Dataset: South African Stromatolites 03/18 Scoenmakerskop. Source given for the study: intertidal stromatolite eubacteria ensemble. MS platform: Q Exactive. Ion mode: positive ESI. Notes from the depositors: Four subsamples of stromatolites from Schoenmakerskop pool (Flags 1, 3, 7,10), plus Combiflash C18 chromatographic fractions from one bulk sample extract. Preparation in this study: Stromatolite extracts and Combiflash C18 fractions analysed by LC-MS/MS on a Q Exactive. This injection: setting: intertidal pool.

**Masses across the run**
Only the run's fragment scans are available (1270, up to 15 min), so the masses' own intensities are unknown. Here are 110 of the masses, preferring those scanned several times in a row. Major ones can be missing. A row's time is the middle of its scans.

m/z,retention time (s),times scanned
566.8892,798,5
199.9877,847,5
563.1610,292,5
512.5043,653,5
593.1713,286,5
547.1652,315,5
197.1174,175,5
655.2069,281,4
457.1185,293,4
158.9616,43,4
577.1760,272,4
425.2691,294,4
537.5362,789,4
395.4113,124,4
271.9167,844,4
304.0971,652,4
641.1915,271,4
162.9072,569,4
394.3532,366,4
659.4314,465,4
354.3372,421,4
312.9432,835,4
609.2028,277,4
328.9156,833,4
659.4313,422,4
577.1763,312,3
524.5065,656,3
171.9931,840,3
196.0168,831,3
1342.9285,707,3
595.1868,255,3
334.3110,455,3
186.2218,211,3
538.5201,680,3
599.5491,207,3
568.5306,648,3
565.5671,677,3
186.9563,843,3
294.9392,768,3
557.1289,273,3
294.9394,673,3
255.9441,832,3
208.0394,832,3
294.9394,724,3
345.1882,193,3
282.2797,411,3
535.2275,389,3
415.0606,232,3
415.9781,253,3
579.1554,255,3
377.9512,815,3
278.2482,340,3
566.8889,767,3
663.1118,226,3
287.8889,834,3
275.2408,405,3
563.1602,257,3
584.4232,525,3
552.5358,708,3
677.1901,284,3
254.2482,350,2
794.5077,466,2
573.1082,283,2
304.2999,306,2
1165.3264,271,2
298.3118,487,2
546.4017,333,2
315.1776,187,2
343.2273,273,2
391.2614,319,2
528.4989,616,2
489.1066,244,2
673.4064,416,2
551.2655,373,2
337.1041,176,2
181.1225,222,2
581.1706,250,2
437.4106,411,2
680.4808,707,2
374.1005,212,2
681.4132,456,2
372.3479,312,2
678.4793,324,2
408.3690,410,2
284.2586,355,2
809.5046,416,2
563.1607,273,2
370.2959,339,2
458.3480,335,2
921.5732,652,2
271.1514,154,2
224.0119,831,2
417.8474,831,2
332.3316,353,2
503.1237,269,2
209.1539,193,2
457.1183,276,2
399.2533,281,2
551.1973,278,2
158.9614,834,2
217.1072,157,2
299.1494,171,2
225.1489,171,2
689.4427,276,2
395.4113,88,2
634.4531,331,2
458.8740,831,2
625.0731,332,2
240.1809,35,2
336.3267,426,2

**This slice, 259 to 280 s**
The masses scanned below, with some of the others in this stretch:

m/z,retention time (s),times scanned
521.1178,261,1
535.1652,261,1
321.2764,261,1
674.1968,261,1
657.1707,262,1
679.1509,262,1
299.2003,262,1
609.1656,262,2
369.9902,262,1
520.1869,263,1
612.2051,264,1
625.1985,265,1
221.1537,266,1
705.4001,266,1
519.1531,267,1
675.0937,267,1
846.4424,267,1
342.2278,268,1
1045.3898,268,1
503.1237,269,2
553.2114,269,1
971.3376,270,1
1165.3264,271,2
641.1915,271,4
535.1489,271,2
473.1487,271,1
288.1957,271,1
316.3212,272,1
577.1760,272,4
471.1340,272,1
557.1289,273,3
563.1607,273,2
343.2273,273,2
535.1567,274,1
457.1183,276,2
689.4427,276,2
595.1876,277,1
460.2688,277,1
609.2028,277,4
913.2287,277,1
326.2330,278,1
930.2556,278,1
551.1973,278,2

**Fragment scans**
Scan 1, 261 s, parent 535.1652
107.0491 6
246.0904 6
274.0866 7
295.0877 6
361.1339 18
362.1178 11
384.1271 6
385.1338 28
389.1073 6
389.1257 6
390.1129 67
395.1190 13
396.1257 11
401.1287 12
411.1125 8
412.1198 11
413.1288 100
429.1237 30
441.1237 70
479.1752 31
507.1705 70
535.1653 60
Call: Likely formula C35H22N2O4 ([M+H]+, ion C35H23N2O4+). (p = 0.94).
Fragment ions:
107.0491 C7H7O+
274.0866 C18H12NO2+
295.0877 C20H11N2O+
361.1339 C25H17N2O+
362.1178 C25H16NO2+
385.1338 C27H17N2O+
390.1129 C26H16NO3+
395.1190 C28H15N2O+
396.1257 C28H16N2O+•
401.1287 C27H17N2O2+
411.1125 C28H15N2O2+
412.1198 C28H16N2O2+•
413.1288 C28H17N2O2+
429.1237 C28H17N2O3+
441.1237 C29H17N2O3+
479.1752 C33H23N2O2+
507.1705 C34H23N2O3+
535.1653 C35H23N2O4+ precursor
Ranked candidates for C35H22N2O4 [M+H]+:
O=C1C(=Cc2ccc(O)cc2)c2[nH]c3ccccc3c2C1=C1C(=O)C(c2ccc(O)cc2)c2[nH]c3ccccc3c21 (in silico) 0.14
none of these 0.86

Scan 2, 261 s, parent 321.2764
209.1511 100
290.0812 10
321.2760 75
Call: Formula: undetermined. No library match.

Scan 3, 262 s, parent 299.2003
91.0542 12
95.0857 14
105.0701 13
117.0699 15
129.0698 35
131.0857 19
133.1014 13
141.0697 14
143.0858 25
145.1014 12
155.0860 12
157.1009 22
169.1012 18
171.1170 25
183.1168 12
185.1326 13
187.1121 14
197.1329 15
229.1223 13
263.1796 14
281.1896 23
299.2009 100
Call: The ion is C20H27O2+. (p = 1.00).
Fragment ions:
91.0542 C7H7+
95.0857 C7H11+
105.0701 C8H9+
117.0699 C9H9+
129.0698 C10H9+
131.0857 C10H11+
133.1014 C10H13+
141.0697 C11H9+
143.0858 C11H11+
145.1014 C11H13+
155.0860 C12H11+
157.1009 C12H13+
169.1012 C13H13+
171.1170 C13H15+
183.1168 C14H15+
185.1326 C14H17+
187.1121 C13H15O+
197.1329 C15H17+
229.1223 C15H17O2+
263.1796 C20H23+
281.1896 C20H25O+
299.2009 C20H27O2+ precursor

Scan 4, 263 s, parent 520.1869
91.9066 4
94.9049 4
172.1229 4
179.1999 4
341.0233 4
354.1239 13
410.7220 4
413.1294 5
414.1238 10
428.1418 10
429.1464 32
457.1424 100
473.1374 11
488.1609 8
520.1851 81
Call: Ranked ion formulas (unconfirmed): C31H26N3O5+ 0.35. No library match.

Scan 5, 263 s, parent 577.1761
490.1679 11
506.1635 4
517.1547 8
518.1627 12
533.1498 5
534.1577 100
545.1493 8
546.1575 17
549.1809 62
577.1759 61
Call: The ion is C37H25N2O5+. This ion alone may not settle the call. (p = 0.92).
Fragment ions:
490.1679 C34H22N2O2+•
517.1547 C35H21N2O3+
518.1627 C35H22N2O3+•
533.1498 C35H21N2O4+
534.1577 C35H22N2O4+•
545.1493 C36H21N2O4+
546.1575 C36H22N2O4+•
549.1809 C36H25N2O4+
577.1759 C37H25N2O5+ precursor

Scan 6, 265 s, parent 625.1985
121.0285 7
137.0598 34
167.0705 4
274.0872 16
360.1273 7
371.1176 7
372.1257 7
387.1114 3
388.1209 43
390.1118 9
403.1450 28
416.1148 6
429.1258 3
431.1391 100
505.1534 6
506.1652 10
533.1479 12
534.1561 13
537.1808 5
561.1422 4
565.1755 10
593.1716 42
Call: Likely formula C38H28N2O7 ([M+H]+, ion C38H29N2O7+). (p = 0.93).
Fragment ions:
121.0285 C7H5O2+
137.0598 C8H9O2+
167.0705 C9H11O3+
274.0872 C18H12NO2+
371.1176 C26H15N2O+
388.1209 C26H16N2O2+•
390.1118 C26H16NO3+
403.1450 C27H19N2O2+
431.1391 C28H19N2O3+
533.1479 C32H23NO7+•
534.1561 C32H24NO7+
537.1808 C35H25N2O4+
565.1755 C36H25N2O5+
593.1716 C37H25N2O6+
Ranked candidates for C38H28N2O7 [M+H]+:
COC(c1ccc(O)cc1)C1(OC)C(=O)C(=C2C(=O)C(=Cc3ccc(O)cc3O)c3[nH]c4ccccc4c32)c2c1[nH]c1ccccc21 (in silico) 0.11
COC(c1ccc(O)cc1)C1(OC)C(=O)C(=C2C(=O)C(=Cc3ccc(O)c(O)c3)c3[nH]c4ccccc4c32)c2c1[nH]c1ccccc21 (in silico) 0.03
none of these 0.86

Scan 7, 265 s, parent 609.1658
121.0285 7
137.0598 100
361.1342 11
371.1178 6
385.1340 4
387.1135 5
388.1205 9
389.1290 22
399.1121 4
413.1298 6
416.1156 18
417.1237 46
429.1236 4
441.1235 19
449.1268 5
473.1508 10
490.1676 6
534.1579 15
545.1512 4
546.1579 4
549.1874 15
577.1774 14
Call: Ranked ion formulas (unconfirmed): C28H35O11P2+ 0.10. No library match.

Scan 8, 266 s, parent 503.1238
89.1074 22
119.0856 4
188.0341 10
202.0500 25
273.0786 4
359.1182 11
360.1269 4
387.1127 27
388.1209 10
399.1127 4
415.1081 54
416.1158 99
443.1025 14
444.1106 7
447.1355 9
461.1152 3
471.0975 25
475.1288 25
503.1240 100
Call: Neutral losses: CO to 475.1288, CH4O to 471.0975, C2H4O2 to 443.1025. Low-mass fragments fit 89.1074 C4H13N2+. Ranked ion formulas (unconfirmed): C30H19N2O6+ 0.25. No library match.

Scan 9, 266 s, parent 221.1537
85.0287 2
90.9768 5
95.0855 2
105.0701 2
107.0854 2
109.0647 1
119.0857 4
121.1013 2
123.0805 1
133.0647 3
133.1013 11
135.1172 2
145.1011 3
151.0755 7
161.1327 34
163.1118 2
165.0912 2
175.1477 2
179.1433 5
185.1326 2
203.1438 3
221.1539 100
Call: The ion is C14H21O2+. (p = 1.00).
Fragment ions:
85.0287 C4H5O2+
95.0855 C7H11+
105.0701 C8H9+
107.0854 C8H11+
109.0647 C7H9O+
119.0857 C9H11+
121.1013 C9H13+
133.0647 C9H9O+
133.1013 C10H13+
135.1172 C10H15+
145.1011 C11H13+
151.0755 C9H11O2+
161.1327 C12H17+
163.1118 C11H15O+
165.0912 C10H13O2+
175.1477 C13H19+
179.1433 C12H19O+
185.1326 C14H17+
203.1438 C14H19O+
221.1539 C14H21O2+ precursor

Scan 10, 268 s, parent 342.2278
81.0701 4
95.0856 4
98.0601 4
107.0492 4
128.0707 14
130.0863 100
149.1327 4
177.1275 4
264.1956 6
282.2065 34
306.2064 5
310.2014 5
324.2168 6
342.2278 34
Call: The ion is C18H32NO5+. (p = 0.99). Class: Carboxylic acids and derivatives.
Fragment ions:
81.0701 C6H9+
95.0856 C7H11+
98.0601 C5H8NO+
107.0492 C7H7O+
128.0707 C6H10NO2+
130.0863 C6H12NO2+
149.1327 C11H17+
177.1275 C12H17O+
264.1956 C16H26NO2+
282.2065 C16H28NO3+
306.2064 C18H28NO3+
310.2014 C17H28NO4+
324.2168 C18H30NO4+
342.2278 C18H32NO5+ precursor

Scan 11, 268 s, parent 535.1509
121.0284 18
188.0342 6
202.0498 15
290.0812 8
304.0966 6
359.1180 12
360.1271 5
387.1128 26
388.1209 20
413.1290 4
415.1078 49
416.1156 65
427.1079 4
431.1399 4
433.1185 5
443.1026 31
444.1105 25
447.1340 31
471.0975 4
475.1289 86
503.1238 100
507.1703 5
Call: Likely formula C31H22N2O7 ([M+H]+, ion C31H23N2O7+). (p = 0.99). Class: Cinnamic acids and derivatives.
Fragment ions:
121.0284 C7H5O2+
188.0342 C10H6NO3+
202.0498 C11H8NO3+
290.0812 C18H12NO3+
304.0966 C19H14NO3+
359.1180 C25H15N2O+
387.1128 C26H15N2O2+
388.1209 C26H16N2O2+•
413.1290 C28H17N2O2+
415.1078 C27H15N2O3+
416.1156 C27H16N2O3+•
427.1079 C28H15N2O3+
431.1399 C28H19N2O3+
433.1185 C27H17N2O4+
443.1026 C28H15N2O4+
444.1105 C28H16N2O4+•
447.1340 C28H19N2O4+
471.0975 C29H15N2O5+
475.1289 C29H19N2O5+
503.1238 C30H19N2O6+

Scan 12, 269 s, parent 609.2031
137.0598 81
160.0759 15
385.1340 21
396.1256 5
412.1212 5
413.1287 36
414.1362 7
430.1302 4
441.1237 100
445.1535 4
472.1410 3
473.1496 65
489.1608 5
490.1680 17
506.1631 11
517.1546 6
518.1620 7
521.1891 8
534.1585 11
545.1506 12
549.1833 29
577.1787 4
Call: [M+H]+ of C38H28N2O6; a weak lead is COC(c1ccc(O)cc1)C1(OC)C(=O)C(=C2C(=O)C(=Cc3ccc(O)cc3)c3[nH]c4ccccc4c32)c2c1[nH]c1ccccc21 or something close to it. (p = 0.51).
Fragment ions:
137.0598 C8H9O2+
160.0759 C10H10NO+
385.1340 C27H17N2O+
413.1287 C28H17N2O2+
430.1302 C25H20NO6+
441.1237 C29H17N2O3+
473.1496 C30H21N2O4+
489.1608 C34H21N2O2+
490.1680 C34H22N2O2+•
506.1631 C34H22N2O3+•
517.1546 C35H21N2O3+
518.1620 C32H24NO6+
534.1585 C35H22N2O4+•
545.1506 C36H21N2O4+
549.1833 C36H25N2O4+
Ranked candidates for C38H28N2O6 [M+H]+:
COC(c1ccc(O)cc1)C1(OC)C(=O)C(=C2C(=O)C(=Cc3ccc(O)cc3)c3[nH]c4ccccc4c32)c2c1[nH]c1ccccc21 0.41
none of these 0.59

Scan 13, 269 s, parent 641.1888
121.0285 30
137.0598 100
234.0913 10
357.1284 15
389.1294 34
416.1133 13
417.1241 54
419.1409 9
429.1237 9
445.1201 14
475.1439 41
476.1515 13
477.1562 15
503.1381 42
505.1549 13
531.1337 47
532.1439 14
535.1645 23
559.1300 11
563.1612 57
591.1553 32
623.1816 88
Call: Best formula C29H27F3N8O4S as [M+H]+; not identified further.
Fragment ions:
121.0285 C7H5O2+
563.1612 C26H24FN8O4S+
591.1553 C28H22F3N8O2S+
623.1816 C29H26F3N8O3S+

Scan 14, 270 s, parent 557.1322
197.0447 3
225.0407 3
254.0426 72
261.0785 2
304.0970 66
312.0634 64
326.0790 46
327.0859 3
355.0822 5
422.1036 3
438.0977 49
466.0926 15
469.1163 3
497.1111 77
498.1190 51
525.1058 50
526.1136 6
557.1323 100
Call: Elutes with scan 11, and together they fit one molecule, C31H22N2O7, as [M+H]+ there and [M+Na]+ here. So this ion is probably C31H22N2NaO7+.
Fragment ions:
197.0447 C9H9O5+
254.0426 C12H9NNaO4+
304.0970 C19H14NO3+
312.0634 C18H11NNaO3+
326.0790 C19H13NNaO3+
355.0822 C19H15O7+
438.0977 C26H16NO6+
466.0926 C27H16NO7+
497.1111 C29H18N2NaO5+
498.1190 C29H19N2NaO5+•
525.1058 C30H18N2NaO6+
557.1323 C31H22N2NaO7+ precursor

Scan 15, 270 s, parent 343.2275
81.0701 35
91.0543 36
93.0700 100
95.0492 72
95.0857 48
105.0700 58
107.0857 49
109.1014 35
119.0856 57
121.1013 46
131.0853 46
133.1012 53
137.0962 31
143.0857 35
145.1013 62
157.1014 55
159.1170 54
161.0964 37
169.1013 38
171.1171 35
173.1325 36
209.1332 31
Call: The ion is C22H31O3+. (p = 1.00).
Fragment ions:
81.0701 C6H9+
91.0543 C7H7+
93.0700 C7H9+
95.0492 C6H7O+
95.0857 C7H11+
105.0700 C8H9+
107.0857 C8H11+
109.1014 C8H13+
119.0856 C9H11+
121.1013 C9H13+
131.0853 C10H11+
133.1012 C10H13+
137.0962 C9H13O+
143.0857 C11H11+
145.1013 C11H13+
157.1014 C12H13+
159.1170 C12H15+
161.0964 C11H13O+
169.1013 C13H13+
171.1171 C13H15+
173.1325 C13H17+
209.1332 C16H17+

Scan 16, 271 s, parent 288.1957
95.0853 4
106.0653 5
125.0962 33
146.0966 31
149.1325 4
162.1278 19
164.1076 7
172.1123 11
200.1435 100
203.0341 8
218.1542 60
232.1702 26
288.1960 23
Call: The ion is C18H26NO2+. (p = 0.99).
Fragment ions:
106.0653 C7H8N+
125.0962 C8H13O+
146.0966 C10H12N+
149.1325 C11H17+
162.1278 C11H16N+
164.1076 C10H14NO+
172.1123 C12H14N+
200.1435 C14H18N+
218.1542 C14H20NO+
232.1702 C15H22NO+
288.1960 C18H26NO2+ precursor

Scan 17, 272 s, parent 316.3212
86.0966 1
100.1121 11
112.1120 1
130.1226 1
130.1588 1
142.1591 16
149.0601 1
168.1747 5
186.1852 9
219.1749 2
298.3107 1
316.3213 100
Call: Likely formula C19H41NO2 ([M+H]+, ion C19H42NO2+). (p = 0.99).
Fragment ions:
86.0966 C5H12N+
100.1121 C6H14N+
112.1120 C7H14N+
130.1226 C7H16NO+
130.1588 C8H20N+
142.1591 C9H20N+
168.1747 C11H22N+
186.1852 C11H24NO+
298.3107 C19H40NO+
316.3213 C19H42NO2+ precursor
Ranked candidates for C19H41NO2 [M+H]+:
1-(dibutylamino)-3-octoxypropan-2-ol, CCCCCCCCOCC(O)CN(CCCC)CCCC 0.41
none of these 0.59

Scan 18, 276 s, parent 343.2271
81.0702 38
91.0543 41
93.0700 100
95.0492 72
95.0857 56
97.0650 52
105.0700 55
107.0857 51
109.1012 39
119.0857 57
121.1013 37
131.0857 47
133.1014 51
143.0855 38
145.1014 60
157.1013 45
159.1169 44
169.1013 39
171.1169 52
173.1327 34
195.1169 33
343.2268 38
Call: The ion is C22H31O3+. (p = 1.00).
Fragment ions:
81.0702 C6H9+
91.0543 C7H7+
93.0700 C7H9+
95.0492 C6H7O+
95.0857 C7H11+
97.0650 C6H9O+
105.0700 C8H9+
107.0857 C8H11+
109.1012 C8H13+
119.0857 C9H11+
121.1013 C9H13+
131.0857 C10H11+
133.1014 C10H13+
143.0855 C11H11+
145.1014 C11H13+
157.1013 C12H13+
159.1169 C12H15+
169.1013 C13H13+
171.1169 C13H15+
173.1327 C13H17+
195.1169 C15H15+
343.2268 C22H31O3+ precursor

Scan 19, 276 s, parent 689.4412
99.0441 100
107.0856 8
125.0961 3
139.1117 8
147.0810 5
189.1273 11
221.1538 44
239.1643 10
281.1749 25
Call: Ranked ion formulas (unconfirmed): C43H61O7+ 0.60; C36H66O10P+ 0.12. Top candidate: [M+H]+ of C43H60O7. If C43H61O7+: fragments: 281.1749 C16H25O4+, 239.1643 C14H23O3+, 221.1538 C14H21O2+, 189.1273 C13H17O+, 147.0810 C10H11O+, 139.1117 C9H15O+, 107.0856 C8H11+, 99.0441 C5H7O2+. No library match.

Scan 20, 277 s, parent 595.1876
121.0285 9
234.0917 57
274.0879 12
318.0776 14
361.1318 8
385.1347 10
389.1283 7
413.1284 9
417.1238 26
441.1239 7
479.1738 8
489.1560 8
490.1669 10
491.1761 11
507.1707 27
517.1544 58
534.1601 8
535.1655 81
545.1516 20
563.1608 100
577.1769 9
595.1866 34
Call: Likely formula C37H26N2O6 ([M+H]+, ion C37H27N2O6+). (p = 0.90).
Fragment ions:
121.0285 C7H5O2+
234.0917 C16H12NO+
385.1347 C27H17N2O+
389.1283 C26H17N2O2+
413.1284 C28H17N2O2+
417.1238 C27H17N2O3+
441.1239 C29H17N2O3+
490.1669 C31H24NO5+
491.1761 C34H23N2O2+
507.1707 C34H23N2O3+
517.1544 C35H21N2O3+
535.1655 C35H23N2O4+
545.1516 C36H21N2O4+
563.1608 C36H23N2O5+
577.1769 C37H25N2O5+
595.1866 C37H27N2O6+ precursor

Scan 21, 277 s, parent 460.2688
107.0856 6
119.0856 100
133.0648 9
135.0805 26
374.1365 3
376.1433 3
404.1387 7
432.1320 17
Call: Tentative composition C26H38NO6+. A better scan would help confirm this. (p = 0.69).
Fragment ions:
107.0856 C8H11+
119.0856 C9H11+
133.0648 C9H9O+
135.0805 C9H11O+

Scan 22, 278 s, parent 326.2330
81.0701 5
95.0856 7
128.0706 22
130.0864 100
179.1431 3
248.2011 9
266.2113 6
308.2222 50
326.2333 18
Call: The ion is C18H32NO4+. (p = 1.00). Class: Carboxylic acids and derivatives.
Fragment ions:
81.0701 C6H9+
95.0856 C7H11+
128.0706 C6H10NO2+
130.0864 C6H12NO2+
248.2011 C16H26NO+
266.2113 C16H28NO2+
308.2222 C18H30NO3+
326.2333 C18H32NO4+ precursor

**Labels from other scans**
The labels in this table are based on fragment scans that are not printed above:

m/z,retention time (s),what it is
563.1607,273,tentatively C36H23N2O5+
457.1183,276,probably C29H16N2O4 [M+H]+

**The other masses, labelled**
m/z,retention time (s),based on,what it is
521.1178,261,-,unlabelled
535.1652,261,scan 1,probably C35H22N2O4 [M+H]+
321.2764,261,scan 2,unlabelled
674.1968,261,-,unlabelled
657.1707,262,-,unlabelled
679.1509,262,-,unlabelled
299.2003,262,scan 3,C20H27O2+
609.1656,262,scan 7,unlabelled
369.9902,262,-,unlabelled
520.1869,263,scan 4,unlabelled
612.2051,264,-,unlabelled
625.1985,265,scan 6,probably C38H28N2O7 [M+H]+
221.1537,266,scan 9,C14H21O2+
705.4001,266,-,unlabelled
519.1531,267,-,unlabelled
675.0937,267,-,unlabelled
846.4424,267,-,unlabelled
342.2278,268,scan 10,C18H32NO5+
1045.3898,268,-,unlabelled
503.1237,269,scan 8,unlabelled
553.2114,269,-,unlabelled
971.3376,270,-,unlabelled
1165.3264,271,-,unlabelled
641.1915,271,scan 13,probably C29H27F3N8O4S [M+H]+
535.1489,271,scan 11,probably C31H22N2O7 [M+H]+
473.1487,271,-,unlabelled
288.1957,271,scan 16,C18H26NO2+
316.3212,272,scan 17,probably C19H41NO2 [M+H]+
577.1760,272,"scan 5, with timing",probably [M+H-H2O]+ of the molecule that gives 595.1876 (C37H26N2O6)
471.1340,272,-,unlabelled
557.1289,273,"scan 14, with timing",probably [M+Na]+ of the molecule that gives 535.1489 (C31H22N2O7)
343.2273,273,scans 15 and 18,C22H31O3+
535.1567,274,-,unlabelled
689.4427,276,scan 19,unlabelled
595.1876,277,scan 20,probably C37H26N2O6 [M+H]+
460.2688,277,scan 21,tentatively C26H38NO6+
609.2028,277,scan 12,"tentatively COC(c1ccc(O)cc1)C1(OC)C(=O)C(=C2C(=O)C(=Cc3ccc(O)cc3)c3[nH]c4ccccc4c32)c2c1[nH]c1ccccc21 or an isomer, C38H28N2O6 [M+H]+"
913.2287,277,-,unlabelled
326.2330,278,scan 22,C18H32NO4+
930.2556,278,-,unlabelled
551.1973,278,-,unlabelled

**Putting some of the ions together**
- At 271 s, 2 masses probably come from one molecule, C31H22N2O7: 535.1489 [M+H]+ and 557.1289 [M+Na]+.
- At 277 s, 2 masses probably come from one molecule, C37H26N2O6: 595.1876 [M+H]+ and 577.1760 [M+H-H2O]+.